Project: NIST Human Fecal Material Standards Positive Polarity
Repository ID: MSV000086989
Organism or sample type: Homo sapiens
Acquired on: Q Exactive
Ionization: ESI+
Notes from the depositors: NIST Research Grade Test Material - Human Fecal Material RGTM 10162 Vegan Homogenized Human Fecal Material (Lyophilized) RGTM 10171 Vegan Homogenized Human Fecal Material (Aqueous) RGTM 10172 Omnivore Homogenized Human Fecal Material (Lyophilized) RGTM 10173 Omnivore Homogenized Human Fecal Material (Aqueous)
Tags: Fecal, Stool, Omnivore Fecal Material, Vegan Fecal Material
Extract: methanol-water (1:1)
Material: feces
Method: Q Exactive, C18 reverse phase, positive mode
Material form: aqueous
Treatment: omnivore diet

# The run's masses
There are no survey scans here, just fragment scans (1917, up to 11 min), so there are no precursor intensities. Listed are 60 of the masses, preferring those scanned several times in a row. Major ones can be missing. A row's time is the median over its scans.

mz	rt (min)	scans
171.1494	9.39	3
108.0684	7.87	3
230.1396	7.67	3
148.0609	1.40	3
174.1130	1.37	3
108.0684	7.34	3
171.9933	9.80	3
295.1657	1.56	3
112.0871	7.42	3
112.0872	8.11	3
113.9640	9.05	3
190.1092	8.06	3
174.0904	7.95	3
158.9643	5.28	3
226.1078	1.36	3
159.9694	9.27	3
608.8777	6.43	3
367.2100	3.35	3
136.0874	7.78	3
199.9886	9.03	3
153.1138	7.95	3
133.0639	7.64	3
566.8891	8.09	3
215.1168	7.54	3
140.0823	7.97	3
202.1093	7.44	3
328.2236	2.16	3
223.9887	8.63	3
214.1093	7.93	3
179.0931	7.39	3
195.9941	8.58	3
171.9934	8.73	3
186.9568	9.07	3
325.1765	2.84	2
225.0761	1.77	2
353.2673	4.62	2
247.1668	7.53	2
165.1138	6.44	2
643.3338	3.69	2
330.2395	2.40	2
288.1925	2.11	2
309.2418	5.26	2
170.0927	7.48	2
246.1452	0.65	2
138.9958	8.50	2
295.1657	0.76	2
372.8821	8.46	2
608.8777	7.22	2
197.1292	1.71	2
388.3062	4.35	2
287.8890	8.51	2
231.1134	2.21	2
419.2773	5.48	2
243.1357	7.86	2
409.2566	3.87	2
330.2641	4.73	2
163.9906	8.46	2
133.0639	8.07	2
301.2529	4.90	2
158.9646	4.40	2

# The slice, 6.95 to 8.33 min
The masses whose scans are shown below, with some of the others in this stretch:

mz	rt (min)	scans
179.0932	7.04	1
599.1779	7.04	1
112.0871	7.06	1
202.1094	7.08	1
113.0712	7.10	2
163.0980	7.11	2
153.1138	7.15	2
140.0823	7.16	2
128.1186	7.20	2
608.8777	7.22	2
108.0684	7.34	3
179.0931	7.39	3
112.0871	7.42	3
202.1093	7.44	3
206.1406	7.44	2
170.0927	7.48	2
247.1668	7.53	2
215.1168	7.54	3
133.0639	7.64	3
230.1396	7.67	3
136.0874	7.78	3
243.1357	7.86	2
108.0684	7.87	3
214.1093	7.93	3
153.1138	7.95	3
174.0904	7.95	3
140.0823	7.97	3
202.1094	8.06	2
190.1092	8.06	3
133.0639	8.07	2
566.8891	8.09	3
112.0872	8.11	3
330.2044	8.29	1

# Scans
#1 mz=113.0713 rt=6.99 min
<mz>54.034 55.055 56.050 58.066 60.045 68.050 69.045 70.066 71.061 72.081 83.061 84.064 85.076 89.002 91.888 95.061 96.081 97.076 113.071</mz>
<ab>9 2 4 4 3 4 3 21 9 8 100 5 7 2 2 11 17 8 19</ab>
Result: The ion is C5H9N2O+. Confidence 1.00.
Peak formulas, by exact mass:
113.071 precursor
95.061 C5H7N2+
85.076 C4H9N2+
83.061 C4H7N2+
71.061 C3H7N2+
70.066 C4H8N+
68.050 C4H6N+
58.066 C3H8N+
56.050 C3H6N+
54.034 C3H4N+

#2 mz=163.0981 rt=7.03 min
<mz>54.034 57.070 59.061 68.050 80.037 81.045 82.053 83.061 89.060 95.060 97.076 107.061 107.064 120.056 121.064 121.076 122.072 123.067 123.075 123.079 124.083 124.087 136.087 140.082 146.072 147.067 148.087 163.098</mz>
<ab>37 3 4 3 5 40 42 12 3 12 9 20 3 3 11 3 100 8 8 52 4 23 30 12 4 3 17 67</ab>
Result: The ion is C8H11N4+. Confidence 1.00.
Peak formulas, by exact mass:
163.098 precursor
136.087 C7H10N3+
124.087 C6H10N3+
123.079 C6H9N3+•
123.067 C5H7N4+
122.072 C6H8N3+
121.064 C6H7N3+•
107.061 C6H7N2+
97.076 C5H9N2+
95.060 C5H7N2+
83.061 C4H7N2+
81.045 C4H5N2+
59.061 C2H7N2+
54.034 C3H4N+

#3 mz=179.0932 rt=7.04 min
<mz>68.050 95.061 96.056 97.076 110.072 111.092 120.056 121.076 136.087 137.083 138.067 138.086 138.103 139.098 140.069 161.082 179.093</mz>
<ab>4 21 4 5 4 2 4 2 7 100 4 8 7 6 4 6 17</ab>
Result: The ion is C8H11N4O+. Confidence 0.96.
Peak formulas, by exact mass:
179.093 precursor
161.082 C8H9N4+
137.083 C6H9N4+
136.087 C7H10N3+
120.056 C6H6N3+
97.076 C5H9N2+
95.061 C5H7N2+

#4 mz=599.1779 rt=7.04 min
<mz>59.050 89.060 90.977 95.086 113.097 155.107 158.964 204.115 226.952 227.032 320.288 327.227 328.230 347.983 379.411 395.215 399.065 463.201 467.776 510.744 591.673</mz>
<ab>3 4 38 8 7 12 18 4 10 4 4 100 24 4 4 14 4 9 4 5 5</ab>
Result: By mass alone: 155.107 C9H15O2+, 113.097 C7H13O+, 95.086 C7H11+.

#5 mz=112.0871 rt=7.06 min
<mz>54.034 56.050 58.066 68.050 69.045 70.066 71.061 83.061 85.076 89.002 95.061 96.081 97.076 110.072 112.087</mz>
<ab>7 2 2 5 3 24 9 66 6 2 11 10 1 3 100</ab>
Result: The ion is C5H10N3+. Confidence 1.00.
Peak formulas, by exact mass:
112.087 precursor
95.061 C5H7N2+
85.076 C4H9N2+
83.061 C4H7N2+
71.061 C3H7N2+
70.066 C4H8N+
69.045 C3H5N2+
68.050 C4H6N+
54.034 C3H4N+

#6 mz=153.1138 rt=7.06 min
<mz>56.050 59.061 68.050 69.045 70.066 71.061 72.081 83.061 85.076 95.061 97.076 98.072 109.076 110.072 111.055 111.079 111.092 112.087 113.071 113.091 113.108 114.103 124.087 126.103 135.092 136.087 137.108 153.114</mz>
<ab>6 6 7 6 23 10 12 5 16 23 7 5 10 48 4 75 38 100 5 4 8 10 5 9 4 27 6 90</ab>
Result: The ion is C7H13N4+. Confidence 1.00.
Peak formulas, by exact mass:
153.114 precursor
136.087 C7H10N3+
126.103 C6H12N3+
124.087 C6H10N3+
114.103 C5H12N3+
113.108 C6H13N2+
112.087 C5H10N3+
111.092 C6H11N2+
110.072 C5H8N3+
109.076 C6H9N2+
98.072 C4H8N3+
97.076 C5H9N2+
95.061 C5H7N2+
85.076 C4H9N2+
83.061 C4H7N2+
72.081 C4H10N+
71.061 C3H7N2+
70.066 C4H8N+
69.045 C3H5N2+
68.050 C4H6N+
59.061 C2H7N2+
56.050 C3H6N+

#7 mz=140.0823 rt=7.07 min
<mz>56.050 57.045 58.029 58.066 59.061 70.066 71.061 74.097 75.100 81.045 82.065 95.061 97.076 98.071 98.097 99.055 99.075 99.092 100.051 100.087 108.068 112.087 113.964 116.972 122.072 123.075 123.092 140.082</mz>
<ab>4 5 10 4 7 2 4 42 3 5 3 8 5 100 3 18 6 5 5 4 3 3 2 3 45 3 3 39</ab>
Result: Ion C6H10N3O+, likely [M+H]+ of C6H9N3O; structure open. Confidence 0.90.
Peak formulas, by exact mass:
140.082 precursor
122.072 C6H8N3+
100.051 C3H6N3O+
99.055 C4H7N2O+
98.071 C4H8N3+
97.076 C5H9N2+
95.061 C5H7N2+
81.045 C4H5N2+
59.061 C2H7N2+
58.029 C2H4NO+
57.045 C2H5N2+
56.050 C3H6N+

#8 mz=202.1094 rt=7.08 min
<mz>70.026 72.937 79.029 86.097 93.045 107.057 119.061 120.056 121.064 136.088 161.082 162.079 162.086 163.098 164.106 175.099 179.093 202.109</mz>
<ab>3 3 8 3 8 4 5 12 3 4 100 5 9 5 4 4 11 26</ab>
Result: The ion is C10H12N5+. Confidence 0.99.
Peak formulas, by exact mass:
202.109 precursor
175.099 C9H11N4+
163.098 C8H11N4+
162.079 C7H8N5+
161.082 C8H9N4+
120.056 C6H6N3+
119.061 C7H7N2+
93.045 C5H5N2+
79.029 C4H3N2+

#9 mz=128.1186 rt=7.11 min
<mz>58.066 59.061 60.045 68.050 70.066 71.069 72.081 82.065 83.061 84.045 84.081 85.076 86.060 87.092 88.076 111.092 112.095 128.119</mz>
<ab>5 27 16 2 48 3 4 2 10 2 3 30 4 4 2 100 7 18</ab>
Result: The ion is C6H14N3+. Confidence 1.00.
Candidates for C6H13N3 [M+H]+, with the chance of each:
0.10 2-(2-methyl-4,5-dihydroimidazol-1-yl)ethanamine, CC1=NCCN1CCN
0.90 not listed
Peak formulas, by exact mass:
128.119 precursor
111.092 C6H11N2+
85.076 C4H9N2+
83.061 C4H7N2+
70.066 C4H8N+
59.061 C2H7N2+
58.066 C3H8N+

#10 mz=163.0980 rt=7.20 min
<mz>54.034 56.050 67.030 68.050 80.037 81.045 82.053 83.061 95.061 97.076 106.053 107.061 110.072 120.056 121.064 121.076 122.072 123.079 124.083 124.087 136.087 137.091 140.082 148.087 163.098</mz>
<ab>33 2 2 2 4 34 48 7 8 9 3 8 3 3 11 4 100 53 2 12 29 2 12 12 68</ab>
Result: The ion is C8H11N4+. Confidence 1.00.
Peak formulas, by exact mass:
163.098 precursor
136.087 C7H10N3+
124.087 C6H10N3+
123.079 C6H9N3+•
122.072 C6H8N3+
121.064 C6H7N3+•
107.061 C6H7N2+
97.076 C5H9N2+
95.061 C5H7N2+
83.061 C4H7N2+
81.045 C4H5N2+
54.034 C3H4N+

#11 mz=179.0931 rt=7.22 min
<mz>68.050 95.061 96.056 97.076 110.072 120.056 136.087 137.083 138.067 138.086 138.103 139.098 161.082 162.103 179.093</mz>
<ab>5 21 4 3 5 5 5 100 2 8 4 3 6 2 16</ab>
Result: The ion is C8H11N4O+. Confidence 0.96.
Peak formulas, by exact mass:
179.093 precursor
161.082 C8H9N4+
137.083 C6H9N4+
136.087 C7H10N3+
120.056 C6H6N3+
110.072 C5H8N3+
95.061 C5H7N2+
68.050 C4H6N+

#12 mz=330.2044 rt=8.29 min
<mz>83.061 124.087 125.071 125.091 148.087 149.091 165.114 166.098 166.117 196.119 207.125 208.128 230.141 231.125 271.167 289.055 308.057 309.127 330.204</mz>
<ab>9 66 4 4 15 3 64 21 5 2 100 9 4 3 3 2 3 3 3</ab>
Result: By mass alone: 166.098 C8H12N3O+, 165.114 C8H13N4+, 124.087 C6H10N3+, 83.061 C4H7N2+.

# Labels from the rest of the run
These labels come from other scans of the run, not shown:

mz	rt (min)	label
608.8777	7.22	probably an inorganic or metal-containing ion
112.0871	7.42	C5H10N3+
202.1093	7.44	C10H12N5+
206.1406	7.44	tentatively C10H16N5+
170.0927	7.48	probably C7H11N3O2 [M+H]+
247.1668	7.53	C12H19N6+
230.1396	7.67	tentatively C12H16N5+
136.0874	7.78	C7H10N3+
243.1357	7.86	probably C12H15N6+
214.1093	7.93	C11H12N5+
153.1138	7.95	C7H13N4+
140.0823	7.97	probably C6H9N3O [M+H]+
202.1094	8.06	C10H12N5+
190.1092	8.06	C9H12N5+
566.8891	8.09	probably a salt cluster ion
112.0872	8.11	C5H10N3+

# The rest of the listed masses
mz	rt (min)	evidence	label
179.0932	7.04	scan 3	C8H11N4O+
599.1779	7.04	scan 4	no label
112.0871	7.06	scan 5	C5H10N3+
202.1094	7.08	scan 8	C10H12N5+
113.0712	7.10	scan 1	C5H9N2O+
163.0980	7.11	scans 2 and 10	C8H11N4+
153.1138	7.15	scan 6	C7H13N4+
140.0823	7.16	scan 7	probably C6H9N3O [M+H]+
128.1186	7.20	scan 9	C6H14N3+
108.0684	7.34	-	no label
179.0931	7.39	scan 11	C8H11N4O+
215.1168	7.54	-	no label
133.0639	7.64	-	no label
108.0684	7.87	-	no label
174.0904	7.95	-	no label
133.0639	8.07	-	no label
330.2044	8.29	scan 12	no label